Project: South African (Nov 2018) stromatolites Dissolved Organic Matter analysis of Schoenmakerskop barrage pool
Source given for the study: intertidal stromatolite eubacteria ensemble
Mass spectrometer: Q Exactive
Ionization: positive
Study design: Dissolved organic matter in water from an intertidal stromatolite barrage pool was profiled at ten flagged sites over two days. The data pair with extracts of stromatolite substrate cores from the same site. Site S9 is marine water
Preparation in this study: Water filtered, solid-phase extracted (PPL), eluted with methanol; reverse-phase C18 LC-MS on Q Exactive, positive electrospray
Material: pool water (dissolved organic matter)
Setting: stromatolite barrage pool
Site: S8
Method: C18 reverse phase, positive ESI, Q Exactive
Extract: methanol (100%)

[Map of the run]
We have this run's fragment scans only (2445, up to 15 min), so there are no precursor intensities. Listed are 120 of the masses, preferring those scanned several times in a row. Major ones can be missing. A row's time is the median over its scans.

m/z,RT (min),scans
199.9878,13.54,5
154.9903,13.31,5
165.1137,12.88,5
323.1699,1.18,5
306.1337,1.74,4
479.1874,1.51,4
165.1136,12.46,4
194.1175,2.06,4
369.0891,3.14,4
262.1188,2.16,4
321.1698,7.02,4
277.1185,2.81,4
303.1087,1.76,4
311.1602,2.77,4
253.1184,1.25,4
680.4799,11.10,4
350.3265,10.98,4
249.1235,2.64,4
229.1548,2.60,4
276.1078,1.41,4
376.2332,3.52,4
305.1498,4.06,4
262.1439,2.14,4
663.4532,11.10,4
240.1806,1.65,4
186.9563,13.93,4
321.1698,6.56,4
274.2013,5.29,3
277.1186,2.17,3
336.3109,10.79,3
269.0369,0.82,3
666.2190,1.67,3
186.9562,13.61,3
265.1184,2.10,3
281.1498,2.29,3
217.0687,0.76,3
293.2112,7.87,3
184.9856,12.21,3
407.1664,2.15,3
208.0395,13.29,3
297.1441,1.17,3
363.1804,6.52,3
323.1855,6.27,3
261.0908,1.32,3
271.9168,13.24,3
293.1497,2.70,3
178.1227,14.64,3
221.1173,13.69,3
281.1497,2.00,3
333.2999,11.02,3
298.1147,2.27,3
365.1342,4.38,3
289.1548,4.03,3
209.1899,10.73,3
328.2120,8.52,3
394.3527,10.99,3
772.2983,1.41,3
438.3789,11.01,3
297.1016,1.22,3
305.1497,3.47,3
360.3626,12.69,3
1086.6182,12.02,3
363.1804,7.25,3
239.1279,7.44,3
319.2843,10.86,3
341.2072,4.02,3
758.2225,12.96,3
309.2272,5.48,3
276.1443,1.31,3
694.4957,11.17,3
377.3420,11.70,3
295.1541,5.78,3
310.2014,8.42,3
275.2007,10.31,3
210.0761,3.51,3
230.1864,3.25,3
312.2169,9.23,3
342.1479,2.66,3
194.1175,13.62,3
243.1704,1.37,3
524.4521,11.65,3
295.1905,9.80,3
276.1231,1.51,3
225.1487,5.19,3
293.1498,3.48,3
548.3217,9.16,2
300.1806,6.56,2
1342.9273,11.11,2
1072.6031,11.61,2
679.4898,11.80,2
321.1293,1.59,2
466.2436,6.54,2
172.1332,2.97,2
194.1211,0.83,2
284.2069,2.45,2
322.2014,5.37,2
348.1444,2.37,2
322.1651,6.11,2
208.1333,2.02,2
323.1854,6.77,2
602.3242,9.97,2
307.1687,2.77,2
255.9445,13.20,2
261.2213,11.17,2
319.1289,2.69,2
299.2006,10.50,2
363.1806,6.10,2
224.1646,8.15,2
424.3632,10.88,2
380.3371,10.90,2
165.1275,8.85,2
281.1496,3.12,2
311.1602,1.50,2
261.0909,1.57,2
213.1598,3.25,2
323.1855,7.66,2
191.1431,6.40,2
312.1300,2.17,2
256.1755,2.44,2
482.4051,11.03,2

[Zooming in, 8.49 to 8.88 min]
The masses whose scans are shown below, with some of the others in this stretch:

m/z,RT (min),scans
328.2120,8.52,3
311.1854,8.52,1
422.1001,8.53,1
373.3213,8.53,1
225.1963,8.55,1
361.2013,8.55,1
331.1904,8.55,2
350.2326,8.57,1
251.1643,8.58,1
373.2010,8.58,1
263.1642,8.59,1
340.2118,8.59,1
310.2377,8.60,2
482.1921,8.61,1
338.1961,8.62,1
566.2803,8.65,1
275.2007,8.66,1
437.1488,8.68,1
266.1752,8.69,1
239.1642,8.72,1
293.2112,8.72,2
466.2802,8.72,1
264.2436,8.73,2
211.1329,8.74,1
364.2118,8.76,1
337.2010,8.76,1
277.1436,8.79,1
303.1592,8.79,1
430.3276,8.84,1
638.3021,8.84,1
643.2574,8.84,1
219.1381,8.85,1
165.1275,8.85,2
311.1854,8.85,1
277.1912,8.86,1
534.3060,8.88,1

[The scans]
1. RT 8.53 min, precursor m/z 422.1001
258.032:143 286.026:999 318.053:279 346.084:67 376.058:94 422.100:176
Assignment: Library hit: O-Des[2-aminoethyl]-O-carboxymethyl dehydroamlodipine; C20H20ClNO7; [M+H]+; CCOC(=O)c1c(COCC(=O)O)nc(C)c(C(=O)OC)c1-c1ccccc1Cl.
Fragment ions: 286.026 C15H9ClNO3+ | 318.053 C16H13ClNO4+ | 346.084 C18H17ClNO4+ (*Cc1nc(C)c(C(=O)OC)c(-c2ccccc2Cl)c1C(=O)OCC) | 376.058 C18H15ClNO6+ loss of C2H6O | 422.100 precursor

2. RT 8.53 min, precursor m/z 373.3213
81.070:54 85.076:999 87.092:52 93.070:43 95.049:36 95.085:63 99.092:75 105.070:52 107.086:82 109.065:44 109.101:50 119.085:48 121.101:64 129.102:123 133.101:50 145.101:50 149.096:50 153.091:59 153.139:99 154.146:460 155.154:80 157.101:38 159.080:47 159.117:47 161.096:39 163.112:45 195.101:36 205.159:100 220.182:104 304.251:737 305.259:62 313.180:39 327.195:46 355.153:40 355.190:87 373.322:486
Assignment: Formula candidates: C24H41N2O+ 0.64. Top candidate: [M+H]+ of C24H40N2O. If C24H41N2O+: assigned ions: 305.259 C19H33N2O+, 205.159 C14H21O+, 163.112 C11H15O+, 159.117 C12H15+, 159.080 C11H11O+, 155.154 C9H19N2+, 153.139 C9H17N2+, 149.096 C10H13O+, 145.101 C11H13+, 129.102 C6H13N2O+, 119.085 C9H11+, 109.101 C8H13+, 109.065 C7H9O+, 107.086 C8H11+, 105.070 C8H9+, 99.092 C5H11N2+, 95.085 C7H11+, 93.070 C7H9+, 87.092 C4H11N2+, 85.076 C4H9N2+, 81.070 C6H9+.

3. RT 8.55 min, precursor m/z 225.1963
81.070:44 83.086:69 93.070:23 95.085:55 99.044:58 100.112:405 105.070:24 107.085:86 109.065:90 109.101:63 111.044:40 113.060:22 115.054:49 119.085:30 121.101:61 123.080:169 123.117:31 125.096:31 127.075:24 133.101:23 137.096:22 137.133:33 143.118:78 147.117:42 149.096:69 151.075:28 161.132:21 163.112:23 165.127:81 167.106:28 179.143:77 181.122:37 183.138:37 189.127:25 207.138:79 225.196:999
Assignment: C13H25N2O+; most likely C13H24N2O as [M+H]+. No structure assigned. (p = 0.86).
Fragment ions: 81.070 C6H9+ | 83.086 C6H11+ | 93.070 C7H9+ | 95.085 C7H11+ | 100.112 C6H14N+ | 105.070 C8H9+ | 107.085 C8H11+ | 109.065 C7H9O+ | 109.101 C8H13+ | 115.054 C9H7+ | 119.085 C9H11+ | 123.080 C8H11O+ | 123.117 C9H15+ | 125.096 C8H13O+ | 137.096 C9H13O+ loss of C4H12N2 | 137.133 C10H17+ loss of C3H8N2O | 143.118 C7H15N2O+ loss of C6H10 | 147.117 C11H15+ | 161.132 C12H17+ | 165.127 C11H17O+ loss of C2H8N2 | 179.143 C12H19O+ loss of CH6N2 | 225.196 precursor
Candidates for C13H24N2O [M+H]+, with the chance of each: Dicyclohexylurea, O=C(NC1CCCCC1)NC1CCCCC1 (0.17) | other (0.83)

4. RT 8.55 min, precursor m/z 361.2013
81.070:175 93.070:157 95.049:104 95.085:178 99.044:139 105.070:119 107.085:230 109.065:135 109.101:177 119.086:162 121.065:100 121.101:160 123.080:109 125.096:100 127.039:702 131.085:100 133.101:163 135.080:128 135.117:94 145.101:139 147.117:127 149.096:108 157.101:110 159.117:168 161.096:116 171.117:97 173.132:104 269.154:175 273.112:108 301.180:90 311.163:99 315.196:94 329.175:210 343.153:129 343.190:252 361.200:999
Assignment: Ion formula C21H29O5+; adduct and structure open. (p = 1.00).
Fragment ions: 81.070 C6H9+ | 93.070 C7H9+ | 95.049 C6H7O+ | 95.085 C7H11+ | 99.044 C5H7O2+ | 105.070 C8H9+ | 107.085 C8H11+ | 109.065 C7H9O+ | 109.101 C8H13+ | 119.086 C9H11+ | 121.065 C8H9O+ | 123.080 C8H11O+ | 125.096 C8H13O+ | 127.039 C6H7O3+ | 131.085 C10H11+ | 135.080 C9H11O+ | 135.117 C10H15+ | 145.101 C11H13+ | 147.117 C11H15+ | 149.096 C10H13O+ | 157.101 C12H13+ | 159.117 C12H15+ | 161.096 C11H13O+ | 171.117 C13H15+ | 173.132 C13H17+ | 269.154 C18H21O2+ loss of C3H8O3 | 273.112 C16H17O4+ loss of C5H12O | 301.180 C19H25O3+ loss of C2H4O2 | 311.163 C20H23O3+ | 315.196 C20H27O3+ loss of CH2O2 | 329.175 C20H25O4+ loss of CH4O | 343.190 C21H27O4+ loss of H2O | 361.200 precursor

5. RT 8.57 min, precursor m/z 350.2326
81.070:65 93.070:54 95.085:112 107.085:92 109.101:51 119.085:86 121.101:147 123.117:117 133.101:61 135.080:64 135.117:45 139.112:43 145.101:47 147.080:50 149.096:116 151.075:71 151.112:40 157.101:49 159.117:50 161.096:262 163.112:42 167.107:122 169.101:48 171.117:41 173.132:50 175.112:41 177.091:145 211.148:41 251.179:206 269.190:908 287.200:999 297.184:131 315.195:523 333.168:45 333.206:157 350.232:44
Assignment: C20H32NO4+; most likely C20H28O4 as [M+NH4]+. No structure assigned. (p = 0.99).
Fragment ions: 81.070 C6H9+ | 93.070 C7H9+ | 95.085 C7H11+ | 107.085 C8H11+ | 109.101 C8H13+ | 119.085 C9H11+ | 123.117 C9H15+ | 135.080 C9H11O+ | 135.117 C10H15+ | 139.112 C9H15O+ | 145.101 C11H13+ | 147.080 C10H11O+ | 149.096 C10H13O+ | 151.075 C9H11O2+ | 157.101 C12H13+ | 159.117 C12H15+ | 161.096 C11H13O+ | 163.112 C11H15O+ | 167.107 C10H15O2+ | 169.101 C13H13+ | 171.117 C13H15+ | 173.132 C13H17+ | 175.112 C12H15O+ | 177.091 C11H13O2+ | 251.179 C19H23+ | 269.190 C19H25O+ | 287.200 C19H27O2+ loss of CH5NO2 | 297.184 C20H25O2+ loss of 2 H2O + NH3 | 315.195 C20H27O3+ loss of H2O + NH3 | 333.206 C20H29O4+ loss of NH3 | 350.232 precursor

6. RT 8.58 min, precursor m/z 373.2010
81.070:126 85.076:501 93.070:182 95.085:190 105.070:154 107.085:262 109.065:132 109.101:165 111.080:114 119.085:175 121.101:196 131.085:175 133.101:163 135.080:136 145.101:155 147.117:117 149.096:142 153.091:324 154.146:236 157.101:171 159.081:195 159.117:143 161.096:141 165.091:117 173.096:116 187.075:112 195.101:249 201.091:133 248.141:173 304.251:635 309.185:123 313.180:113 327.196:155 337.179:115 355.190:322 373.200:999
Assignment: Ion formula C22H29O5+; adduct and structure open. (p = 1.00).
Fragment ions: 81.070 C6H9+ | 93.070 C7H9+ | 95.085 C7H11+ | 105.070 C8H9+ | 107.085 C8H11+ | 109.065 C7H9O+ | 109.101 C8H13+ | 111.080 C7H11O+ | 119.085 C9H11+ | 131.085 C10H11+ | 135.080 C9H11O+ | 145.101 C11H13+ | 147.117 C11H15+ | 149.096 C10H13O+ | 153.091 C9H13O2+ | 157.101 C12H13+ | 159.081 C11H11O+ | 159.117 C12H15+ | 161.096 C11H13O+ | 165.091 C10H13O2+ | 173.096 C12H13O+ | 187.075 C12H11O2+ | 195.101 C11H15O3+ | 201.091 C13H13O2+ | 248.141 C15H20O3+• | 309.185 C21H25O2+ loss of CH2O2 + H2O | 313.180 C20H25O3+ loss of C2H4O2 | 327.196 C21H27O3+ loss of CH2O2 | 337.179 C22H25O3+ loss of 2 H2O | 355.190 C22H27O4+ loss of H2O | 373.200 precursor

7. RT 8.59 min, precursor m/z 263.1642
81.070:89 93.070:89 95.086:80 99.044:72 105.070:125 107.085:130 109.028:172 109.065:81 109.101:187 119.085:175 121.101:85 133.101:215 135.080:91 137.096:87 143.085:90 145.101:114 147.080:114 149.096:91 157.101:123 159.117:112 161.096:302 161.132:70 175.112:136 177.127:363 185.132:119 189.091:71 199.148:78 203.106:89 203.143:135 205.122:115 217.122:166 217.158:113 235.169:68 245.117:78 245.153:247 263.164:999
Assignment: Ion formula C16H23O3+; adduct and structure open. (p = 1.00).
Fragment ions: 81.070 C6H9+ | 93.070 C7H9+ | 95.086 C7H11+ | 99.044 C5H7O2+ | 105.070 C8H9+ | 107.085 C8H11+ | 109.028 C6H5O2+ | 109.065 C7H9O+ | 109.101 C8H13+ | 119.085 C9H11+ | 135.080 C9H11O+ | 137.096 C9H13O+ | 143.085 C11H11+ | 145.101 C11H13+ | 147.080 C10H11O+ | 149.096 C10H13O+ | 157.101 C12H13+ | 159.117 C12H15+ | 161.096 C11H13O+ | 161.132 C12H17+ | 175.112 C12H15O+ loss of C4H8O2 | 177.127 C12H17O+ loss of C4H6O2 | 185.132 C14H17+ loss of C2H6O3 | 189.091 C12H13O2+ loss of C4H10O | 199.148 C15H19+ loss of CH2O2 + H2O | 203.106 C13H15O2+ loss of C3H8O | 203.143 C14H19O+ loss of C2H4O2 | 205.122 C13H17O2+ loss of C3H6O | 217.122 C14H17O2+ loss of C2H6O | 217.158 C15H21O+ loss of CH2O2 | 235.169 C15H23O2+ loss of CO | 245.153 C16H21O2+ loss of H2O | 263.164 precursor

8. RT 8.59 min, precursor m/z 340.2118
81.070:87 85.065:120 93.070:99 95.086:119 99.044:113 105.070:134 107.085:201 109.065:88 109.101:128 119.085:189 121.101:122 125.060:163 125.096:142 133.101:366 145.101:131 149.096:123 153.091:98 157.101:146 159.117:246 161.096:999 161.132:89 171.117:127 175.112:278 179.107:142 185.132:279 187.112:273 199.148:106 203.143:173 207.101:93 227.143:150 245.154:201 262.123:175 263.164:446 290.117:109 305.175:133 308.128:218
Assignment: C18H30NO5+; most likely C18H26O5 as [M+NH4]+. No structure assigned. (p = 0.99).
Fragment ions: 81.070 C6H9+ | 85.065 C5H9O+ | 93.070 C7H9+ | 95.086 C7H11+ | 99.044 C5H7O2+ | 105.070 C8H9+ | 107.085 C8H11+ | 109.065 C7H9O+ | 109.101 C8H13+ | 119.085 C9H11+ | 125.060 C7H9O2+ | 125.096 C8H13O+ | 145.101 C11H13+ | 149.096 C10H13O+ | 153.091 C9H13O2+ | 157.101 C12H13+ | 159.117 C12H15+ | 161.096 C11H13O+ | 161.132 C12H17+ | 171.117 C13H15+ | 175.112 C12H15O+ | 179.107 C11H15O2+ | 185.132 C14H17+ | 187.112 C13H15O+ | 199.148 C15H19+ | 203.143 C14H19O+ | 207.101 C12H15O3+ | 227.143 C16H19O+ | 245.154 C16H21O2+ | 263.164 C16H23O3+ loss of C2H7NO2 | 305.175 C18H25O4+ loss of H2O + NH3

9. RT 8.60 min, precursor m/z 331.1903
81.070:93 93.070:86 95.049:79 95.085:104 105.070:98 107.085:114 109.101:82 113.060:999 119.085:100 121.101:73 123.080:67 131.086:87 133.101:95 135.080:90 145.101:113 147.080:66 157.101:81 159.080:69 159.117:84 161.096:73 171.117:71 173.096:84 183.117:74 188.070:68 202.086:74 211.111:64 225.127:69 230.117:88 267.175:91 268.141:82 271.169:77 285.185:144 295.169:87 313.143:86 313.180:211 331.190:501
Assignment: Ion formula C20H27O4+; adduct and structure open. (p = 1.00).
Fragment ions: 81.070 C6H9+ | 93.070 C7H9+ | 95.049 C6H7O+ | 95.085 C7H11+ | 105.070 C8H9+ | 107.085 C8H11+ | 109.101 C8H13+ | 113.060 C6H9O2+ | 119.085 C9H11+ | 123.080 C8H11O+ | 131.086 C10H11+ | 135.080 C9H11O+ | 145.101 C11H13+ | 147.080 C10H11O+ | 157.101 C12H13+ | 159.080 C11H11O+ | 159.117 C12H15+ | 161.096 C11H13O+ | 171.117 C13H15+ | 173.096 C12H13O+ | 183.117 C14H15+ | 211.111 C15H15O+ | 225.127 C16H17O+ | 267.175 C19H23O+ loss of CH2O2 + H2O | 271.169 C18H23O2+ loss of C2H4O2 | 285.185 C19H25O2+ loss of CH2O2 | 295.169 C20H23O2+ loss of 2 H2O | 313.180 C20H25O3+ loss of H2O | 331.190 precursor

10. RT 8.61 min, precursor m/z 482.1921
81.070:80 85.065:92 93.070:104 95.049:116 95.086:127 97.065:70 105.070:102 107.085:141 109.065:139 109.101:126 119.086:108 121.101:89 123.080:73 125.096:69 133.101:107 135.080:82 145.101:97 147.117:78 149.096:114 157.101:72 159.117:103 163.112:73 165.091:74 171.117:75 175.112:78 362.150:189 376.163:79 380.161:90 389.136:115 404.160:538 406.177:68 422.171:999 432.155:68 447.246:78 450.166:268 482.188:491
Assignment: C25H28N3O7+; most likely C25H27N3O7 as [M+H]+. No structure assigned. (p = 0.87).
Fragment ions: 81.070 C6H9+ | 85.065 C5H9O+ | 93.070 C7H9+ | 95.049 C6H7O+ | 95.086 C7H11+ | 97.065 C6H9O+ | 105.070 C8H9+ | 107.085 C8H11+ | 109.065 C7H9O+ | 109.101 C8H13+ | 119.086 C9H11+ | 123.080 C8H11O+ | 125.096 C8H13O+ | 135.080 C9H11O+ | 145.101 C11H13+ | 147.117 C11H15+ | 149.096 C10H13O+ | 157.101 C12H13+ | 159.117 C12H15+ | 163.112 C11H15O+ | 165.091 C10H13O2+ | 171.117 C13H15+ | 175.112 C12H15O+ | 362.150 C21H20N3O3+ | 380.161 C21H22N3O4+ | 389.136 C22H19N3O4+• | 404.160 C23H22N3O4+ loss of C2H6O3 | 406.177 C23H24N3O4+ loss of C2H4O3 | 422.171 C23H24N3O5+ loss of C2H4O2 | 432.155 C24H22N3O5+ | 450.166 C24H24N3O6+ loss of CH4O | 482.188 precursor

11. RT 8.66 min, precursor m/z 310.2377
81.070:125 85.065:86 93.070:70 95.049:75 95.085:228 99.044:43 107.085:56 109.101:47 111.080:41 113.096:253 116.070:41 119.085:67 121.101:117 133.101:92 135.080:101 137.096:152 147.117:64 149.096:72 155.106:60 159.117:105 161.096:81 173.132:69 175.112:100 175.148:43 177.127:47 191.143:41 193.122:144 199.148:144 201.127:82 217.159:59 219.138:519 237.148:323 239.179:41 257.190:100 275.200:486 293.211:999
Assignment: C18H32NO3+; most likely C18H28O3 as [M+NH4]+. No structure assigned. (p = 0.88).
Fragment ions: 81.070 C6H9+ | 85.065 C5H9O+ | 93.070 C7H9+ | 95.049 C6H7O+ | 95.085 C7H11+ | 99.044 C5H7O2+ | 107.085 C8H11+ | 109.101 C8H13+ | 111.080 C7H11O+ | 113.096 C7H13O+ | 119.085 C9H11+ | 135.080 C9H11O+ | 137.096 C9H13O+ | 147.117 C11H15+ | 149.096 C10H13O+ | 155.106 C9H15O2+ | 159.117 C12H15+ | 161.096 C11H13O+ | 175.148 C13H19+ | 177.127 C12H17O+ | 191.143 C13H19O+ | 193.122 C12H17O2+ | 199.148 C15H19+ | 217.159 C15H21O+ | 237.148 C14H21O3+ loss of C4H11N | 239.179 C18H23+ | 257.190 C18H25O+ loss of 2 H2O + NH3 | 275.200 C18H27O2+ loss of H2O + NH3 | 293.211 C18H29O3+ loss of NH3

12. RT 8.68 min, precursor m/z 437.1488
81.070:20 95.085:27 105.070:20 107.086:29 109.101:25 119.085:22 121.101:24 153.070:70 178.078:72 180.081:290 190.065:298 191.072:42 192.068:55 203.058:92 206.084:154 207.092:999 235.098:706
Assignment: [M+H]+, C22H21ClN6O2, CCCCc1nc(Cl)c(C(=O)O)n1Cc1ccc(-c2ccccc2-c2nn[nH]n2)cc1, Losartan carboxylic acid [level 2] Isomers are not excluded.
Fragment ions: 153.070 C12H9+ | 180.081 C13H10N+ | 190.065 C14H8N+ | 203.058 C8H12ClN2O2+ (*n1c(CCCC)nc(Cl)c1C(=O)O) | 206.084 C14H10N2+• | 207.092 C14H11N2+ | 235.098 C14H11N4+ (*Cc1ccc(-c2ccccc2-c2nn[nH]n2)cc1)

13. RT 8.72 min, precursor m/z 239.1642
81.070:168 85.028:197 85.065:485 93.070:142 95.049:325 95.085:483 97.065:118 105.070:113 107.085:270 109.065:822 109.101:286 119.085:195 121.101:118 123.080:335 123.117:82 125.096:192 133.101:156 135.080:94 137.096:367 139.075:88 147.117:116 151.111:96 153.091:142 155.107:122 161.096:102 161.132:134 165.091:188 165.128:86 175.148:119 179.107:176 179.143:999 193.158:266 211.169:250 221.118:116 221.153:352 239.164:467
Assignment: Ion formula C14H23O3+; adduct and structure open. (p = 0.99).
Fragment ions: 81.070 C6H9+ | 85.028 C4H5O2+ | 85.065 C5H9O+ | 93.070 C7H9+ | 95.049 C6H7O+ | 95.085 C7H11+ | 97.065 C6H9O+ | 105.070 C8H9+ | 107.085 C8H11+ | 109.065 C7H9O+ | 109.101 C8H13+ | 119.085 C9H11+ | 123.080 C8H11O+ | 123.117 C9H15+ | 125.096 C8H13O+ | 135.080 C9H11O+ | 137.096 C9H13O+ | 139.075 C8H11O2+ | 147.117 C11H15+ loss of C3H8O3 | 151.111 C10H15O+ loss of C4H8O2 | 153.091 C9H13O2+ loss of C5H10O | 155.107 C9H15O2+ loss of C5H8O | 161.096 C11H13O+ | 161.132 C12H17+ loss of C2H6O3 | 165.091 C10H13O2+ loss of C4H10O | 165.128 C11H17O+ loss of C3H6O2 | 175.148 C13H19+ loss of CH2O2 + H2O | 179.107 C11H15O2+ loss of C3H8O | 179.143 C12H19O+ loss of C2H4O2 | 193.158 C13H21O+ loss of CH2O2 | 211.169 C13H23O2+ loss of CO | 221.153 C14H21O2+ loss of H2O | 239.164 precursor

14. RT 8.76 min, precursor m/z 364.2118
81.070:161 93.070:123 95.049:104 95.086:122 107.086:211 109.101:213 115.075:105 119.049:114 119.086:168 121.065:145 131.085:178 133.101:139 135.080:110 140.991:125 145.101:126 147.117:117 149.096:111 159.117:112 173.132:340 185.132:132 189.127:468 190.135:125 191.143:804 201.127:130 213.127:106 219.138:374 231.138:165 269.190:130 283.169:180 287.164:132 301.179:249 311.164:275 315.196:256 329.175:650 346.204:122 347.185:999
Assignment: Ion formula C20H30NO5+; adduct and structure open. (p = 1.00).
Fragment ions: 81.070 C6H9+ | 93.070 C7H9+ | 95.049 C6H7O+ | 95.086 C7H11+ | 107.086 C8H11+ | 109.101 C8H13+ | 115.075 C6H11O2+ | 119.049 C8H7O+ | 119.086 C9H11+ | 121.065 C8H9O+ | 131.085 C10H11+ | 135.080 C9H11O+ | 145.101 C11H13+ | 147.117 C11H15+ | 149.096 C10H13O+ | 159.117 C12H15+ | 173.132 C13H17+ | 185.132 C14H17+ | 189.127 C13H17O+ | 190.135 C13H18O+• | 191.143 C13H19O+ | 201.127 C14H17O+ | 213.127 C15H17O+ | 219.138 C14H19O2+ | 231.138 C15H19O2+ | 269.190 C19H25O+ loss of CH5NO4 | 283.169 C19H23O2+ | 287.164 C18H23O3+ loss of C2H7NO2 | 301.179 C19H25O3+ loss of CH5NO2 | 311.164 C20H23O3+ loss of 2 H2O + NH3 | 329.175 C20H25O4+ loss of H2O + NH3 | 347.185 C20H27O5+ loss of NH3

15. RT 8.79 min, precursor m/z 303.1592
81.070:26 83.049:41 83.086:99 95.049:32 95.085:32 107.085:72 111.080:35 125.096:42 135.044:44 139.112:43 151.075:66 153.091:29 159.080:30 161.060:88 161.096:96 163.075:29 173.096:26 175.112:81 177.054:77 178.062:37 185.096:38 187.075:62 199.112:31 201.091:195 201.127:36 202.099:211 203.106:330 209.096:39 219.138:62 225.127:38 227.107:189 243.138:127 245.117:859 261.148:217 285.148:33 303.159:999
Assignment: Ion formula C18H23O4+; adduct and structure open. (p = 1.00).
Fragment ions: 83.049 C5H7O+ | 83.086 C6H11+ | 107.085 C8H11+ | 111.080 C7H11O+ | 125.096 C8H13O+ | 135.044 C8H7O2+ | 139.112 C9H15O+ | 151.075 C9H11O2+ | 161.060 C10H9O2+ | 161.096 C11H13O+ | 175.112 C12H15O+ | 177.054 C10H9O3+ | 185.096 C13H13O+ | 187.075 C12H11O2+ | 201.091 C13H13O2+ | 201.127 C14H17O+ | 202.099 C13H14O2+• | 203.106 C13H15O2+ | 209.096 C15H13O+ | 219.138 C14H19O2+ loss of C4H4O2 | 225.127 C16H17O+ loss of C2H6O3 | 227.107 C15H15O2+ loss of C3H8O2 | 243.138 C16H19O2+ loss of C2H4O2 | 245.117 C15H17O3+ loss of C3H6O | 261.148 C16H21O3+ loss of C2H2O | 303.159 precursor

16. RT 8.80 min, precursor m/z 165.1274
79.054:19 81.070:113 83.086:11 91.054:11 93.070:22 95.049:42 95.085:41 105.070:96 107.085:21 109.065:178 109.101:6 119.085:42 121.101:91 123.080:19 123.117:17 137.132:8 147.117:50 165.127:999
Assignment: Ion formula C11H17O+; adduct and structure open. (p = 1.00).
Fragment ions: 79.054 C6H7+ loss of C5H10O | 81.070 C6H9+ loss of C5H8O | 83.086 C6H11+ loss of C5H6O | 91.054 C7H7+ loss of C4H10O | 93.070 C7H9+ loss of C4H8O | 95.049 C6H7O+ loss of C5H10 | 95.085 C7H11+ loss of C4H6O | 105.070 C8H9+ loss of C3H8O | 107.085 C8H11+ loss of C3H6O | 109.065 C7H9O+ loss of C4H8 | 119.085 C9H11+ loss of C2H6O | 123.080 C8H11O+ loss of C3H6 | 123.117 C9H15+ loss of C2H2O | 137.132 C10H17+ loss of CO | 147.117 C11H15+ loss of H2O | 165.127 precursor

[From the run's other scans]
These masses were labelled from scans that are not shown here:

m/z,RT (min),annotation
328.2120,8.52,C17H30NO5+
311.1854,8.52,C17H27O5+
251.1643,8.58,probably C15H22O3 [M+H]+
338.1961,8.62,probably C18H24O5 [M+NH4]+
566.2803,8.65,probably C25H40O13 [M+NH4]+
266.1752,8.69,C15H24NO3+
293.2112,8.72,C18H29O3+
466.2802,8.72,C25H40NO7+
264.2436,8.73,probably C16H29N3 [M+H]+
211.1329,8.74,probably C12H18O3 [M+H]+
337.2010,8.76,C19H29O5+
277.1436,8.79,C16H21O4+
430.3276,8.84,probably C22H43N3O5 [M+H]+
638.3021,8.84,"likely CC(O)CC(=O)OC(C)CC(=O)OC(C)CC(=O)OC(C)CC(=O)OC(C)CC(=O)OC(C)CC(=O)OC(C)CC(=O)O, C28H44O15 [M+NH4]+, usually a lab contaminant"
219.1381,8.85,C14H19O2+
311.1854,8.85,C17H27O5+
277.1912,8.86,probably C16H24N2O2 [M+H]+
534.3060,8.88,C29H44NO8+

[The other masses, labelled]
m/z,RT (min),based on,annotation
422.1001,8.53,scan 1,"putatively O-Des[2-aminoethyl]-O-carboxymethyl dehydroamlodipine, C20H20ClNO7 [M+H]+"
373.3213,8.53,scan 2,unknown
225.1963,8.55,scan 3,probably C13H24N2O [M+H]+
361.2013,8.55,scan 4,C21H29O5+
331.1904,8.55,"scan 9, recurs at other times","C20H27O4+ (perhaps background, or a peak's tail)"
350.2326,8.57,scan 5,probably C20H28O4 [M+NH4]+
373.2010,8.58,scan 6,C22H29O5+
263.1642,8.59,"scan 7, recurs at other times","C16H23O3+ (perhaps background, or a peak's tail)"
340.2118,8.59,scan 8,probably C18H26O5 [M+NH4]+
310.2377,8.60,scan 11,probably C18H28O3 [M+NH4]+
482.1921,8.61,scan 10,probably C25H27N3O7 [M+H]+
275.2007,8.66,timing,probably [M+H-H2O]+ of the molecule that gives 310.2377 (C18H28O3)
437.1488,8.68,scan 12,"putatively Losartan carboxylic acid, C22H21ClN6O2 [M+H]+"
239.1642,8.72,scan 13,C14H23O3+
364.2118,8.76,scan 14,C20H30NO5+
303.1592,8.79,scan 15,C18H23O4+
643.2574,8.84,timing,"probably [M+Na]+ of the molecule that gives 638.3021 (C28H44O15), usually a lab contaminant"
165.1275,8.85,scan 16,C11H17O+

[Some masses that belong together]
- At 8.60 min, 2 masses probably come from one molecule, C18H28O3: 310.2377 [M+NH4]+ and 275.2007 [M+H-H2O]+.
- At 8.84 min, 2 masses probably come from one molecule, likely CC(O)CC(=O)OC(C)CC(=O)OC(C)CC(=O)OC(C)CC(=O)OC(C)CC(=O)OC(C)CC(=O)OC(C)CC(=O)O (C28H44O15), usually a lab contaminant: 638.3021 [M+NH4]+ and 643.2574 [M+Na]+.